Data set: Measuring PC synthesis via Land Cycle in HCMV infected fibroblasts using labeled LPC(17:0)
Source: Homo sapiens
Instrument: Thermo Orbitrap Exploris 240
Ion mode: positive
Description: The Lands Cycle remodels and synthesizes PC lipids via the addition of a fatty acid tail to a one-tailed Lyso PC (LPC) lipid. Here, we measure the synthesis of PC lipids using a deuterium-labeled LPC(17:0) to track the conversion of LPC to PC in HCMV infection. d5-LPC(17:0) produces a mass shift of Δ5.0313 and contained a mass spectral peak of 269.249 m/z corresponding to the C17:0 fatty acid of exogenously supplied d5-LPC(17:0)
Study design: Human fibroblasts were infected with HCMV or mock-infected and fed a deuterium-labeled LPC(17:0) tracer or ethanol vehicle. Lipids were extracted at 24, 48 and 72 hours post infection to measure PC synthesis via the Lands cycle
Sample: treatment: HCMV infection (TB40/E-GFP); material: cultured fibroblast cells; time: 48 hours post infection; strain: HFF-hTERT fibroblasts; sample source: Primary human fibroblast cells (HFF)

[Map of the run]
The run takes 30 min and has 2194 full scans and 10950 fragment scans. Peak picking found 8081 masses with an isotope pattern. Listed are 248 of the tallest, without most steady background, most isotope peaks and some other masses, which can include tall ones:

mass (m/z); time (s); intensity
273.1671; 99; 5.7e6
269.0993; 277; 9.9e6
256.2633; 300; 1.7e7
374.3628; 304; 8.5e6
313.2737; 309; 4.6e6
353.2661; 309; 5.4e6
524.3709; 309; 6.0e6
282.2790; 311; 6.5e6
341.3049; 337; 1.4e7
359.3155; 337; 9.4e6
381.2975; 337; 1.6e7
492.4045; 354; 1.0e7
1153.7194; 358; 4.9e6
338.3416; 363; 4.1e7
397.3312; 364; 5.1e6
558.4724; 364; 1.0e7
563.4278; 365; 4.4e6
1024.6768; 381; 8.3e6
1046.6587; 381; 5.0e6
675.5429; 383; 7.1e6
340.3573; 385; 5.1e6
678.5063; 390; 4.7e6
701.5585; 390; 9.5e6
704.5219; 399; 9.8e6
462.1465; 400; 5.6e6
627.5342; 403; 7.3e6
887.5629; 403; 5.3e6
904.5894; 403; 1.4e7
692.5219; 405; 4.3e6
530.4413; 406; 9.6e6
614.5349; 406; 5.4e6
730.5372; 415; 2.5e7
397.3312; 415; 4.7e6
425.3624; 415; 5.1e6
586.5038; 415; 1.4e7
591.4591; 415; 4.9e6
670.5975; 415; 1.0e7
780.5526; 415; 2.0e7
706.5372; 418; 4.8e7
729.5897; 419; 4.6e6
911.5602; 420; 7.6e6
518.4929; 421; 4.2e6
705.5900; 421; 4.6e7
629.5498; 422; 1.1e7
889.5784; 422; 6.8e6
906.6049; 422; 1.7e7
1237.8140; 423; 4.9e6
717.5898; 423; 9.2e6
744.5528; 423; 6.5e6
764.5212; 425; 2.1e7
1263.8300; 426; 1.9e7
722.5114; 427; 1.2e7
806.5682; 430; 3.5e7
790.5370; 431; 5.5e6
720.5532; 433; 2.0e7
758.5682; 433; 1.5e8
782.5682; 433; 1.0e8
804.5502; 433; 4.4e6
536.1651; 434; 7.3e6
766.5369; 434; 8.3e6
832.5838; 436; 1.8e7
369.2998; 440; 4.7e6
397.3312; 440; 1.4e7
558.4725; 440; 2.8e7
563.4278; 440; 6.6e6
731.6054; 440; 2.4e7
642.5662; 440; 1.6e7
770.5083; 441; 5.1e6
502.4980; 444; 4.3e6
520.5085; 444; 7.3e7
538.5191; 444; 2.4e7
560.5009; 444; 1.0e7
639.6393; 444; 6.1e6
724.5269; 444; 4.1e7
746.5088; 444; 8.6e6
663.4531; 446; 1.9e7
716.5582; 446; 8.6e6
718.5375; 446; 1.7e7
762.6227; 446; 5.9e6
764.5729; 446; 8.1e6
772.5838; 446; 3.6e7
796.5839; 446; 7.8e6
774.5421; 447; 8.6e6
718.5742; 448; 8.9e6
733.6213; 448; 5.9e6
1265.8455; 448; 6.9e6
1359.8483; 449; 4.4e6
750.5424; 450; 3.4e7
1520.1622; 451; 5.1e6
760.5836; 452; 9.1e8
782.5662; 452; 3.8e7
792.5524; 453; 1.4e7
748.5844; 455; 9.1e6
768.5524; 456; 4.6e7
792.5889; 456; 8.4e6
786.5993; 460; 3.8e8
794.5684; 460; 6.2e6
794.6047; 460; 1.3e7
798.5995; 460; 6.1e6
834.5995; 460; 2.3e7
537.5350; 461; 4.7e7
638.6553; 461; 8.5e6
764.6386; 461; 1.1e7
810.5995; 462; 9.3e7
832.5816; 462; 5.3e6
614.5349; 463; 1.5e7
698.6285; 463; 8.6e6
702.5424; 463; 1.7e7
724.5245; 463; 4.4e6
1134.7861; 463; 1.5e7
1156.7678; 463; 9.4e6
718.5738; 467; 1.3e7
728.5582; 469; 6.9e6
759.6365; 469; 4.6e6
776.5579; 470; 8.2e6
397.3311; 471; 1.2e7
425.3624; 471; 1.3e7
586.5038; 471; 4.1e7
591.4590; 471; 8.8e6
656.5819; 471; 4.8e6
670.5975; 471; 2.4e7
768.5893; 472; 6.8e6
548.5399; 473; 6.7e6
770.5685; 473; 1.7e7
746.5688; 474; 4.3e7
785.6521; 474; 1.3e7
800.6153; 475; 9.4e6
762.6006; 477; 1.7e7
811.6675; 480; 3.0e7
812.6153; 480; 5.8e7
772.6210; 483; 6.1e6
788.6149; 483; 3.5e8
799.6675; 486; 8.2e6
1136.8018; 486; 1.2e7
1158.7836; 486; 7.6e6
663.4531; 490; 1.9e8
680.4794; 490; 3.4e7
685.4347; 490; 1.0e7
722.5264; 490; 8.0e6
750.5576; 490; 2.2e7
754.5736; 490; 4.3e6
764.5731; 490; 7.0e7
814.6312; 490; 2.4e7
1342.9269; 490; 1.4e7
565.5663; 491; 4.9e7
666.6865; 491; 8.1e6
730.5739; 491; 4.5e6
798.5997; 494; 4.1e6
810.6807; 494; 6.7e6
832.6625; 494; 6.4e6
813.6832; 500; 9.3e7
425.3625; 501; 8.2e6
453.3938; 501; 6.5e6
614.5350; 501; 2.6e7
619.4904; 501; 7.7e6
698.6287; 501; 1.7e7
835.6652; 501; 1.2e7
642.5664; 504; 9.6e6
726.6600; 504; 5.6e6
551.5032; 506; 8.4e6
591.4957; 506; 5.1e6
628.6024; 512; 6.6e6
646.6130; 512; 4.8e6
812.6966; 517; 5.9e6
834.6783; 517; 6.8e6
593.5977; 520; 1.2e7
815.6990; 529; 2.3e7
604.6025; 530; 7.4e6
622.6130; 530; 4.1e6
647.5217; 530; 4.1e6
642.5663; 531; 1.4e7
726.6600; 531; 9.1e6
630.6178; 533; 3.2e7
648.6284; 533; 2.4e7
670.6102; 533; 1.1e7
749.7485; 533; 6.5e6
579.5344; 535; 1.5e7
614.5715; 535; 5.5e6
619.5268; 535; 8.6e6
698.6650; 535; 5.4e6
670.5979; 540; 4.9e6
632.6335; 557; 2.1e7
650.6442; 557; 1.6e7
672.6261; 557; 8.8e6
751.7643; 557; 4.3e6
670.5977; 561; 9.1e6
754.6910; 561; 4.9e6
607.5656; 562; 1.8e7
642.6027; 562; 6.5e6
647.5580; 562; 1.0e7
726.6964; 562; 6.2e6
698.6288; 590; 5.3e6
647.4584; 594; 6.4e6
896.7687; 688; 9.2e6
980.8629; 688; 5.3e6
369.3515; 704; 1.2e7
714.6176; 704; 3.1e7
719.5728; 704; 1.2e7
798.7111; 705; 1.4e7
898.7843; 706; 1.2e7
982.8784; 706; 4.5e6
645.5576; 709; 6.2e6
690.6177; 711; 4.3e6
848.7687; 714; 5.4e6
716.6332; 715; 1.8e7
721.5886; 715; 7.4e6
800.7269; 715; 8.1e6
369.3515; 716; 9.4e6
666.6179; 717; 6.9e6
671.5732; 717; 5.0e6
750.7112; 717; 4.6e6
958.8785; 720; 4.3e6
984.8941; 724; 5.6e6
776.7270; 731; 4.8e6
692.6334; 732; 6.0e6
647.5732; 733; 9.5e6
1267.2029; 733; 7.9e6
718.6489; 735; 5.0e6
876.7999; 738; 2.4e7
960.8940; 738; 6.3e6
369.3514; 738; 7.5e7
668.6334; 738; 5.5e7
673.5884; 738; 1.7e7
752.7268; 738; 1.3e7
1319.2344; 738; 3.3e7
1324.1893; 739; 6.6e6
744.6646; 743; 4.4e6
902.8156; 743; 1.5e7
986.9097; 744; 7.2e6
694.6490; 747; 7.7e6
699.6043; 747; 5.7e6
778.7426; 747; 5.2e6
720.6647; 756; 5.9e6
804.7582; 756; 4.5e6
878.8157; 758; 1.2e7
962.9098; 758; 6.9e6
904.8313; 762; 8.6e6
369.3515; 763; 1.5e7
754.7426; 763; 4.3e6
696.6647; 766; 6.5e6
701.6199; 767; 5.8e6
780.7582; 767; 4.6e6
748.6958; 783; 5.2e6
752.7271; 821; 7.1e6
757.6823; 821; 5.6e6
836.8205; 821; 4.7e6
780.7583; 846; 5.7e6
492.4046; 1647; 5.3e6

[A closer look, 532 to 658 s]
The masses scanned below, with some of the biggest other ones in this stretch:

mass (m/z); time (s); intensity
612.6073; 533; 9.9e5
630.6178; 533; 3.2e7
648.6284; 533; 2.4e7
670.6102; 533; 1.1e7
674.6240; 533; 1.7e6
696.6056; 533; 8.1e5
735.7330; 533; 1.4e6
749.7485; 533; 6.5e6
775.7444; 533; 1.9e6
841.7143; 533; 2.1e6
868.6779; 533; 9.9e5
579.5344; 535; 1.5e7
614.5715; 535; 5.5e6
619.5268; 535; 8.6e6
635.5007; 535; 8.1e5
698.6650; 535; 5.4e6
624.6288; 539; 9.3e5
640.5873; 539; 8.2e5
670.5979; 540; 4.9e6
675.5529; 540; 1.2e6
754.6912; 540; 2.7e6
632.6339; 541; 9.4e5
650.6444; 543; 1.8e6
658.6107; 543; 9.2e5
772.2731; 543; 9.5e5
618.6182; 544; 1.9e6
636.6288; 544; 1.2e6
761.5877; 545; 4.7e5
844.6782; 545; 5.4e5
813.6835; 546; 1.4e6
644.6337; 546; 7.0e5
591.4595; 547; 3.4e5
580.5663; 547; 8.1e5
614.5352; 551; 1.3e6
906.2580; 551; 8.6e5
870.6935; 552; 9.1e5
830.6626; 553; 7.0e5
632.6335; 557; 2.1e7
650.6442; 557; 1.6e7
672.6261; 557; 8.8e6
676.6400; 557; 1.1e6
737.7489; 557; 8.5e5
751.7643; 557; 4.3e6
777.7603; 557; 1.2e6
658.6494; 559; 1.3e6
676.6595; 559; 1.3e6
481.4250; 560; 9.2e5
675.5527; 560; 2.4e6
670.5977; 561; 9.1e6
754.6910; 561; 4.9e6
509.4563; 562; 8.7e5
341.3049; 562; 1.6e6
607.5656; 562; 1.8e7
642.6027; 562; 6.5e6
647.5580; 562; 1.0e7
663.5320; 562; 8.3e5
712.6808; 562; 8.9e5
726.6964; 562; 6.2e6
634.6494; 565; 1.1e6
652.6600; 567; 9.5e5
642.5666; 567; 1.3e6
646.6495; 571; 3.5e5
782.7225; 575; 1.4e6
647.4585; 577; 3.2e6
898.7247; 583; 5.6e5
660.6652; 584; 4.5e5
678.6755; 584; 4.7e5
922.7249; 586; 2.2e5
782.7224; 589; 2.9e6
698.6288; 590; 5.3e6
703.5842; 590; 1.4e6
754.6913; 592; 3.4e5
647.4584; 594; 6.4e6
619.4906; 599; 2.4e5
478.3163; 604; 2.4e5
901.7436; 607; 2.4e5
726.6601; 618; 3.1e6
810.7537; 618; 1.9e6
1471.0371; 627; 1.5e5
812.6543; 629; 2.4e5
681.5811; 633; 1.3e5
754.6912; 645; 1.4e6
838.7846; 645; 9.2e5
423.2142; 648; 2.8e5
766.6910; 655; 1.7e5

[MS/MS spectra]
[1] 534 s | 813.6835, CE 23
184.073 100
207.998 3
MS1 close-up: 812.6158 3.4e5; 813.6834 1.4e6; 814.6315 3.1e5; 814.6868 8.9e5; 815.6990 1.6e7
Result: C47H94N2O6P+; most likely C47H93N2O6P as [M+H]+. No structure assigned. Confidence 0.97. Class: Sphingolipids.
Annotated peaks: 184.073: C5H15NO4P+

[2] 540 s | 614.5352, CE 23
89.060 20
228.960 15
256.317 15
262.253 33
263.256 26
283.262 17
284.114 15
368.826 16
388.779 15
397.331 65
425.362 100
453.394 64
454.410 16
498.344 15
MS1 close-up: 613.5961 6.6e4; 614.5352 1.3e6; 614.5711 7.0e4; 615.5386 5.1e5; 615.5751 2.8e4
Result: Ion formula probably C36H72NO6+. Confidence 0.81. Class: Glycerolipids.
Annotated peaks: 453.394: C28H53O4+ (loss of C8H19NO2); 425.362: C26H49O4+ (loss of C10H23NO2); 397.331: C24H45O4+; 262.253: C18H32N+

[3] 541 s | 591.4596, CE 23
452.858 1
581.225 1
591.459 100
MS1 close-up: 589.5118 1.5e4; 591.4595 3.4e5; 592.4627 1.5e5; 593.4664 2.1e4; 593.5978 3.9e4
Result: Ion formula probably C34H64NaO6+. This scan alone may not settle the call.

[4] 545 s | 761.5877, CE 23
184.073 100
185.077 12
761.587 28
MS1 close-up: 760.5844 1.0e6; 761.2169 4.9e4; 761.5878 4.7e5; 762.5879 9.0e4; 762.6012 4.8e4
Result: Probably PC 34:1, C42H82NO8P, as [M+H]+. What was isolated is the M+1 isotope of that ion. Confidence 0.85.

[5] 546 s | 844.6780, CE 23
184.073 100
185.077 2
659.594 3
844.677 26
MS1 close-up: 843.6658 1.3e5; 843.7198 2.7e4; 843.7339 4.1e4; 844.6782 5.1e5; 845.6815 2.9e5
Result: C48H95NO8P+; most likely C48H94NO8P as [M+H]+. No structure assigned. Confidence 0.88. Class: Glycerophospholipids.
Annotated peaks: 844.677: C48H95NO8P+ (precursor); 184.073: C5H15NO4P+

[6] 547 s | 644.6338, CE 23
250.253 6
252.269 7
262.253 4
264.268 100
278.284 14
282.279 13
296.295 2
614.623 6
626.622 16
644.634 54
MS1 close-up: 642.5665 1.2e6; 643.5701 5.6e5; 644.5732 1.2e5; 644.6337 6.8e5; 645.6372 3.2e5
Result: Fragments are those of a ceramide. Mass fits Cer 18:1;O2/25:1, C43H83NO3, as [M+H-H2O]+.
Annotated peaks: 644.634: C43H82NO2+ (precursor); 626.622: C43H80NO+ (loss of H2O); 614.623: C42H80NO+ (loss of CH2O); 282.279: C18H36NO+; 278.284: C19H36N+; 264.268: C18H34N+; 252.269: C17H34N+; 250.253: C17H32N+

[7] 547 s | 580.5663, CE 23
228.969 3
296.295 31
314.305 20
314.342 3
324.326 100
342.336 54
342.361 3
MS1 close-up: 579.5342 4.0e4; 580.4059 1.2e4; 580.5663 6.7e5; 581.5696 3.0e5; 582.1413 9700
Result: C37H74NO3+; most likely C37H73NO3 as [M+H]+. No structure assigned. Confidence 0.73.
Annotated peaks: 342.336: C21H44NO2+; 324.326: C21H42NO+; 314.305: C19H40NO2+; 296.295: C19H38NO+

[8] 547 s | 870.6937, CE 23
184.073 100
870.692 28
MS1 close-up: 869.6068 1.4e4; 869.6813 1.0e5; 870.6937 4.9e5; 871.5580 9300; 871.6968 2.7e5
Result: C50H97NO8P+; most likely C50H96NO8P as [M+H]+. No structure assigned. Confidence 0.95. Class: Glycerophospholipids.
Annotated peaks: 870.692: C50H97NO8P+ (precursor); 184.073: C5H15NO4P+

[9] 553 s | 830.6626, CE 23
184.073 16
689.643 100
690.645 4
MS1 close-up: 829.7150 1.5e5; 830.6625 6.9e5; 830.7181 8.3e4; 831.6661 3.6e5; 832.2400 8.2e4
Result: Composition C47H93NO8P+; not identified further. Confidence 0.99. Class: Glycerophospholipids.
Annotated peaks: 689.643: C45H85O4+ (loss of C2H8NO4P); 184.073: C5H15NO4P+

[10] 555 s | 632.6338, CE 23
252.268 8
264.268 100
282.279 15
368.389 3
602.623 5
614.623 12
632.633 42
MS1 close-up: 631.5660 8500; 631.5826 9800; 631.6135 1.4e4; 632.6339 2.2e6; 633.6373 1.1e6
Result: Composition C42H82NO2+; not identified further. Confidence 1.00. Class: Sphingolipids.
Annotated peaks: 632.633: C42H82NO2+ (precursor); 614.623: C42H80NO+ (loss of H2O); 602.623: C41H80NO+ (loss of CH2O); 282.279: C18H36NO+; 264.268: C18H34N+; 252.268: C17H34N+

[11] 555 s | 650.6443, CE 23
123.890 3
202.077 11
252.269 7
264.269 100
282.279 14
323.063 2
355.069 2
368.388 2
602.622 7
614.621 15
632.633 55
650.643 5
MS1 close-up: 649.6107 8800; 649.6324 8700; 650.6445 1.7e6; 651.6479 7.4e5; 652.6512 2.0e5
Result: The fragments point to ceramide: Cer 18:1;O2/24:0, C42H83NO3, [M+H]+.
Annotated peaks: 650.643: C42H84NO3+ (precursor); 632.633: C42H82NO2+ (loss of H2O); 614.621: C42H80NO+ (loss of 2 H2O); 602.622: C41H80NO+ (loss of CH4O2); 282.279: C18H36NO+; 264.269: C18H34N+; 252.269: C17H34N+

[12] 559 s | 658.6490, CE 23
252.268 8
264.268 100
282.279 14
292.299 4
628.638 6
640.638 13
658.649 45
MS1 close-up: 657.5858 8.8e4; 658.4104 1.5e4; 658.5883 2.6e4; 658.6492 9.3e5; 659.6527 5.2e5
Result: Composition C44H84NO2+; not identified further. Confidence 1.00. Class: Sphingolipids.
Annotated peaks: 658.649: C44H84NO2+ (precursor); 640.638: C44H82NO+ (loss of H2O); 628.638: C43H82NO+ (loss of CH2O); 292.299: C20H38N+; 282.279: C18H36NO+; 264.268: C18H34N+; 252.268: C17H34N+

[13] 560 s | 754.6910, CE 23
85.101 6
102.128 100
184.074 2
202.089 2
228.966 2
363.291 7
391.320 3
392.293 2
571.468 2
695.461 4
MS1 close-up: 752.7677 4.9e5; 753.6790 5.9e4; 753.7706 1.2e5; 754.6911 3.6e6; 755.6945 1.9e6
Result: Composition C46H92NO6+; not identified further. Confidence 0.90.
Annotated peaks: 85.101: C6H13+

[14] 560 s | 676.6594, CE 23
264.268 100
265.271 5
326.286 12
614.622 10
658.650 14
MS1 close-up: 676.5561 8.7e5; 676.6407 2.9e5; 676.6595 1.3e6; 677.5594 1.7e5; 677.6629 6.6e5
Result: Tentatively the lipid Cer 44:2;O2 (C44H85NO3, [M+H]+). Confidence 0.95.
Annotated peaks: 658.650: C44H84NO2+ (loss of H2O); 614.622: C42H80NO+ (loss of C2H6O2); 264.268: C18H34N+

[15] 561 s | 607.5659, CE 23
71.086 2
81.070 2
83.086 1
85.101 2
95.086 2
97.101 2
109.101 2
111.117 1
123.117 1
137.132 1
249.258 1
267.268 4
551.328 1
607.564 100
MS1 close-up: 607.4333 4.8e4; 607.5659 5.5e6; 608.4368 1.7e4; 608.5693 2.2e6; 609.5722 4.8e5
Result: Composition C39H75O4+; not identified further. Confidence 1.00. Class: Glycerolipids.
Annotated peaks: 607.564: C39H75O4+ (precursor); 267.268: C18H35O+; 249.258: C18H33+; 137.132: C10H17+; 123.117: C9H15+; 111.117: C8H15+; 109.101: C8H13+; 97.101: C7H13+; 95.086: C7H11+; 85.101: C6H13+; 83.086: C6H11+; 81.070: C6H9+; 71.086: C5H11+

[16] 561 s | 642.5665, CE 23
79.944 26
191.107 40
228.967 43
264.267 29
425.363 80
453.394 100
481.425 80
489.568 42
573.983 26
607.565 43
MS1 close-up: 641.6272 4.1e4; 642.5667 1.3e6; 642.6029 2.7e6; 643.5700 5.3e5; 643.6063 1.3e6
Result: Ion formula probably C38H76NO6+.
Annotated peaks: 481.425: C30H57O4+ (loss of C8H19NO2); 453.394: C28H53O4+ (loss of C10H23NO2); 425.363: C26H49O4+; 191.107: C12H15O2+

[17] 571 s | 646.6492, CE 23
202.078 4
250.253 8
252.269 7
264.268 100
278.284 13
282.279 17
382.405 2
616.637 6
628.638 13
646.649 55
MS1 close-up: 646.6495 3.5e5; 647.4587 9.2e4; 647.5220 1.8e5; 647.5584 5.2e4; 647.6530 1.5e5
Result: Lipid: Cer 18:1;O2/25:0 (C43H85NO3, [M+H-H2O]+).
Annotated peaks: 646.649: C43H84NO2+ (precursor); 628.638: C43H82NO+ (loss of H2O); 616.637: C42H82NO+ (loss of CH2O); 282.279: C18H36NO+; 278.284: C19H36N+; 264.268: C18H34N+; 252.269: C17H34N+; 250.253: C17H32N+

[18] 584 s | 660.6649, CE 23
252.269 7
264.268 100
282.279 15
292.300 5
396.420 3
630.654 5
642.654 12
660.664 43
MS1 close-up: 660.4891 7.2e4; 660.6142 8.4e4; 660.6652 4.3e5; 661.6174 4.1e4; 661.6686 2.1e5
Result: Composition C44H86NO2+; not identified further. Confidence 1.00. Class: Sphingolipids.
Annotated peaks: 660.664: C44H86NO2+ (precursor); 642.654: C44H84NO+ (loss of H2O); 630.654: C43H84NO+ (loss of CH2O); 292.300: C20H38N+; 282.279: C18H36NO+; 264.268: C18H34N+; 252.269: C17H34N+

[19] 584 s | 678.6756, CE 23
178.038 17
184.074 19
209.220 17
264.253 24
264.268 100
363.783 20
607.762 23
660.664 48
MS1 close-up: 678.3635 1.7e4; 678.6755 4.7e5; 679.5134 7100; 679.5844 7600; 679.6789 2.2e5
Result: Composition C44H88NO3+; not identified further. Confidence 0.96.
Annotated peaks: 660.664: C44H86NO2+ (loss of H2O); 264.268: C18H34N+

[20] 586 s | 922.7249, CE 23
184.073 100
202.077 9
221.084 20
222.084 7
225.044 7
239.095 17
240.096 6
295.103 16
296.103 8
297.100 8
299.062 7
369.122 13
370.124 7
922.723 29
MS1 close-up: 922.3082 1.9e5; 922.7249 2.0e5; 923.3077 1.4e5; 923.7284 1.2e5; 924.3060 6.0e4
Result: Probably PC 46:4, C54H100NO8P, as [M+H]+. Confidence 0.75. The spectrum may be mixed.
Annotated peaks: 922.723: C54H101NO8P+ (precursor); 239.095: C15H13NO2+•; 221.084: C15H11NO+•; 184.073: C5H15NO4P+

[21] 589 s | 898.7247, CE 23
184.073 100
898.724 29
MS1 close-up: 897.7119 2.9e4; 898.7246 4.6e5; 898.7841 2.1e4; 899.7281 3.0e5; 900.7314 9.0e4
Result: C52H101NO8P+; most likely C52H100NO8P as [M+H]+. No structure assigned. Confidence 0.97. Class: Glycerophospholipids.
Annotated peaks: 898.724: C52H101NO8P+ (precursor); 184.073: C5H15NO4P+

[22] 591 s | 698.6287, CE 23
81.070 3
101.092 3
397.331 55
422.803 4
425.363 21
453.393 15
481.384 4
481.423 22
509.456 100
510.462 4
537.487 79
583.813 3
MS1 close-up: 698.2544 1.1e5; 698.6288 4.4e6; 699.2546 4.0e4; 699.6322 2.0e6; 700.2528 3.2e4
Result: C42H84NO6+; most likely C42H80O6 as [M+NH4]+. No structure assigned. Confidence 0.98. Class: Glycerolipids.
Annotated peaks: 537.487: C34H65O4+ (loss of C8H19NO2); 509.456: C32H61O4+ (loss of C10H23NO2); 453.393: C28H53O4+; 425.363: C26H49O4+; 397.331: C24H45O4+

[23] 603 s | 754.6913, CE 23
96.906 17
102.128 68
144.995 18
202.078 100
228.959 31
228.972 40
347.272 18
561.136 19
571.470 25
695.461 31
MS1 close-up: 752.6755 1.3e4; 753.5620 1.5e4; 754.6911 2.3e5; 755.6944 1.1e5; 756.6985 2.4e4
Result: Ion formula probably C46H92NO6+.

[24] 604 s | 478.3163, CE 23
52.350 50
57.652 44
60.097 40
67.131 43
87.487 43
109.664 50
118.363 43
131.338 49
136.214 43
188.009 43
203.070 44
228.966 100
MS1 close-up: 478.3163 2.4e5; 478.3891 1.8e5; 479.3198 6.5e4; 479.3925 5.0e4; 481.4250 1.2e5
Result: Ion formula probably C27H44NO6+. This scan alone may not settle the call. Much of the strong signal is not assigned to this ion.

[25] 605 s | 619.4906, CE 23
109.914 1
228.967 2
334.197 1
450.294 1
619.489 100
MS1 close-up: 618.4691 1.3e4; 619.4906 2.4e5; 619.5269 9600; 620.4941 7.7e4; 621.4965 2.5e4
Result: Composition C36H68NaO6+; not identified further. This ion alone may not settle the call.

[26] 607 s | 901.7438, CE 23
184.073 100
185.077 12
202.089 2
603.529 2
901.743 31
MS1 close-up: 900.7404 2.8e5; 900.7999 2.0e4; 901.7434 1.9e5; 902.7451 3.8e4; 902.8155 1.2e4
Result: Probably PC 44:1, C52H102NO8P, as [M+H]+. What was isolated is the M+1 isotope of that ion. Confidence 0.76.

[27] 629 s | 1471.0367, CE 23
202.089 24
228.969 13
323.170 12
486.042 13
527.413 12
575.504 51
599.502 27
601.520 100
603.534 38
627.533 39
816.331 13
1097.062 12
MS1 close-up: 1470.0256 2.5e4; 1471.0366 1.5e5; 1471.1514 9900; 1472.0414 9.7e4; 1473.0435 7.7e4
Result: Ion formula probably C81H150NO17P2+. This spectrum alone may not be enough to confirm it. Much of the strong signal is not assigned to this ion.

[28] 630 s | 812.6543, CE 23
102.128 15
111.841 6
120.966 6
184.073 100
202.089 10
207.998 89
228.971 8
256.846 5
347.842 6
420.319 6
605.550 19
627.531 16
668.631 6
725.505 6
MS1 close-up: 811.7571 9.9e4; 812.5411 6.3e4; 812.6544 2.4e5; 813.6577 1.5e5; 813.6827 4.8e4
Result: The ion is best explained as C47H91NO7P+.
Annotated peaks: 605.550: C39H73O4+; 184.073: C5H15NO4P+; 102.128: C6H16N+

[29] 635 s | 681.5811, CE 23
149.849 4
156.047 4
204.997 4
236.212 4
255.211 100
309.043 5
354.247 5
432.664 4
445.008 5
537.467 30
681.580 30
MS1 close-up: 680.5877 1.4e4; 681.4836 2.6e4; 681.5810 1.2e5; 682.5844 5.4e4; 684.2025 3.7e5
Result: Ion formula probably C45H77O4+. Confidence 0.68.
Annotated peaks: 681.580: C45H77O4+ (precursor); 537.467: C37H61O2+ (loss of C8H16O2); 255.211: C19H27+

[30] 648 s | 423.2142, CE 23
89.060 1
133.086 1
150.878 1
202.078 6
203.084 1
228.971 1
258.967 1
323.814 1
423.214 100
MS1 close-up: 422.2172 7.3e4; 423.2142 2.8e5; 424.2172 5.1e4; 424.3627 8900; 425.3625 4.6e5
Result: No confident match or formula.

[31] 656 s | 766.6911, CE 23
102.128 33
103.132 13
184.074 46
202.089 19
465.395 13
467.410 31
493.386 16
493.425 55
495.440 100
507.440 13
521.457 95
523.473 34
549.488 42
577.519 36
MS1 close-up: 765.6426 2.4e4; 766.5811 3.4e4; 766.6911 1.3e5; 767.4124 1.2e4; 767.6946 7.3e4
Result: Level 4: C47H92NO6+.
Annotated peaks: 577.519: C37H69O4+ (loss of C10H23NO2); 549.488: C35H65O4+; 523.473: C33H63O4+; 521.457: C33H61O4+; 507.440: C32H59O4+; 495.440: C31H59O4+; 493.425: C31H57O4+; 467.410: C29H55O4+; 102.128: C6H16N+

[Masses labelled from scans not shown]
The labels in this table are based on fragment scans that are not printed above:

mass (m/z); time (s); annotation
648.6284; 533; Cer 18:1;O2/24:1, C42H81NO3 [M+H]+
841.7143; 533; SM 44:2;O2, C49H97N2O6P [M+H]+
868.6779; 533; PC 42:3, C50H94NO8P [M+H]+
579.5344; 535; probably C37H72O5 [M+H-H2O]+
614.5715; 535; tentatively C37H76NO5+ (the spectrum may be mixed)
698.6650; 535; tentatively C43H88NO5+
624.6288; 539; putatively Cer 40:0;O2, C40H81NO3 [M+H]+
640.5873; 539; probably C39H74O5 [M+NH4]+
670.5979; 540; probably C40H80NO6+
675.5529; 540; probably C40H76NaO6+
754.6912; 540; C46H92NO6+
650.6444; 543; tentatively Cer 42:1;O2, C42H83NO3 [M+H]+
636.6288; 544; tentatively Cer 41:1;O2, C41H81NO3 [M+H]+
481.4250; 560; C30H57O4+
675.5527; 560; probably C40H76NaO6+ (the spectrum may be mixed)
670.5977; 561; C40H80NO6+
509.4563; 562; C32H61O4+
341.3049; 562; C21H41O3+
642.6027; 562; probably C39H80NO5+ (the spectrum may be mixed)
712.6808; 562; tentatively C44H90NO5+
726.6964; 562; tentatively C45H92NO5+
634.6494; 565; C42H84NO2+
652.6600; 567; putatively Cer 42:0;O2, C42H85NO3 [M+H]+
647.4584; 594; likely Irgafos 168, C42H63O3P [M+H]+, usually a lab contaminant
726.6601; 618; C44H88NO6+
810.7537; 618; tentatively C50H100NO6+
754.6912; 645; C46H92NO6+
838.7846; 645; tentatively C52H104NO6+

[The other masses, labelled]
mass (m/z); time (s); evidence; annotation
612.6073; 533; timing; probably [M+H-2H2O]+ of the molecule that gives 648.6284 (Cer 18:1;O2/24:1)
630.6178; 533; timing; probably [M+H-H2O]+ of the molecule that gives 648.6284 (Cer 18:1;O2/24:1)
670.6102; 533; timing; probably [M+Na]+ of the molecule that gives 648.6284 (Cer 18:1;O2/24:1)
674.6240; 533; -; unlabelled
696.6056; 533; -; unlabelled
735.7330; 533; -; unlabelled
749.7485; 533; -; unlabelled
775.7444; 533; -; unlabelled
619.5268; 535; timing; probably [M+Na]+ of the molecule that gives 614.5715 (tentatively C37H72O5)
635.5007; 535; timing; probably [M+K]+ of the molecule that gives 614.5715 (tentatively C37H72O5)
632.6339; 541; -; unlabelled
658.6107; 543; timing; probably [M+Na]+ of the molecule that gives 636.6288 (tentatively Cer 41:1;O2)
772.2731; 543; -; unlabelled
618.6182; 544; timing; probably [M+H-H2O]+ of the molecule that gives 636.6288 (tentatively Cer 41:1;O2)
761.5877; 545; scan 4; perhaps an isotope peak of C42H83NO8P+
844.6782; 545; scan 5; probably C48H94NO8P [M+H]+
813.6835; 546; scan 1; probably C47H93N2O6P [M+H]+
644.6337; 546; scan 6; Cer 18:1;O2/25:1, C43H83NO3 [M+H-H2O]+
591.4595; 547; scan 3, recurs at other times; tentatively C34H64NaO6+ (perhaps background, or a peak's tail)
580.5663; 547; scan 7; probably C37H73NO3 [M+H]+
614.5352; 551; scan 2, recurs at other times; tentatively C36H72NO6+ (perhaps background, or a peak's tail)
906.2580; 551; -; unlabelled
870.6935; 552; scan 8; probably C50H96NO8P [M+H]+
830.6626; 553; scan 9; C47H93NO8P+
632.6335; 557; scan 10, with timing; probably [M+H-H2O]+ of the molecule that gives 650.6442 (Cer 18:1;O2/24:0)
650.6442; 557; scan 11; Cer 18:1;O2/24:0, C42H83NO3 [M+H]+
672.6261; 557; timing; probably [M+Na]+ of the molecule that gives 650.6442 (Cer 18:1;O2/24:0)
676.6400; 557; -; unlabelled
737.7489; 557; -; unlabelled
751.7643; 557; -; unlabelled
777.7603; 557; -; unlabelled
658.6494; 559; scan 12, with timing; probably [M+H-H2O]+ of the molecule that gives 676.6595 (tentatively Cer 44:2;O2)
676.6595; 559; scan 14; tentatively Cer 44:2;O2, C44H85NO3 [M+H]+
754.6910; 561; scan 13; C46H92NO6+
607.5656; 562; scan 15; C39H75O4+
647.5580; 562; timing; probably [M+Na]+ of the molecule that gives 642.6027 (C39H76O5)
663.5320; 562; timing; probably [M+K]+ of the molecule that gives 642.6027 (C39H76O5)
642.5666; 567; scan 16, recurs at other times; tentatively C38H76NO6+ (perhaps background, or a peak's tail)
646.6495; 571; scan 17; Cer 18:1;O2/25:0, C43H85NO3 [M+H-H2O]+
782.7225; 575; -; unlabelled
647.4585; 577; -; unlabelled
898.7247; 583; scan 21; probably C52H100NO8P [M+H]+
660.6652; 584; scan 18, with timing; C44H86NO2+, probably an in-source fragment of the molecule that gives 678.6755 (C44H88NO3+)
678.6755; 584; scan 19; C44H88NO3+
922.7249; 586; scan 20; likely PC 46:4, C54H100NO8P [M+H]+ (the spectrum may be mixed)
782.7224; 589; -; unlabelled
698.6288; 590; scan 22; probably C42H80O6 [M+NH4]+
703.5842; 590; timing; probably [M+Na]+ of the molecule that gives 698.6288 (C42H80O6)
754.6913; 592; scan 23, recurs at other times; tentatively C46H92NO6+ (perhaps background, or a peak's tail)
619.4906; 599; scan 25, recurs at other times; probably C36H68NaO6+ (perhaps background, or a peak's tail)
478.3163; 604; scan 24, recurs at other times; tentatively C27H44NO6+ (the spectrum may be mixed) (perhaps background, or a peak's tail)
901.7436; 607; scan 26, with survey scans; probably an isotope peak of 900.7405
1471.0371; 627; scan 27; tentatively C81H150NO17P2+ (the spectrum may be mixed)
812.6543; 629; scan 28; C47H91NO7P+
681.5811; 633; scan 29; tentatively C45H77O4+
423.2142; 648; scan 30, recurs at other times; unlabelled (perhaps background, or a peak's tail)
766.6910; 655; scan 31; C47H92NO6+

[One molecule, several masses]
- At 533 s, 4 masses probably come from one molecule, Cer 18:1;O2/24:1 (C42H81NO3): 648.6284 [M+H]+, 670.6102 [M+Na]+, 630.6178 [M+H-H2O]+ and 612.6073 [M+H-2H2O]+.
- At 535 s, 3 masses probably come from one molecule, C37H72O5: 614.5715 [M+NH4]+, 619.5268 [M+Na]+ and 635.5007 [M+K]+.
- At 544 s, 3 masses probably come from one molecule, tentatively Cer 41:1;O2 (C41H81NO3): 636.6288 [M+H]+, 658.6107 [M+Na]+ and 618.6182 [M+H-H2O]+.
- At 557 s, 3 masses probably come from one molecule, Cer 18:1;O2/24:0 (C42H83NO3): 650.6442 [M+H]+, 672.6261 [M+Na]+ and 632.6335 [M+H-H2O]+.
- At 559 s, 2 masses probably come from one molecule, tentatively Cer 44:2;O2 (C44H85NO3): 676.6595 [M+H]+ and 658.6494 [M+H-H2O]+.
- At 562 s, 3 masses probably come from one molecule, C39H76O5: 642.6027 [M+NH4]+, 647.5580 [M+Na]+ and 663.5320 [M+K]+.
- At 590 s, 2 masses probably come from one molecule, C42H80O6: 698.6288 [M+NH4]+ and 703.5842 [M+Na]+.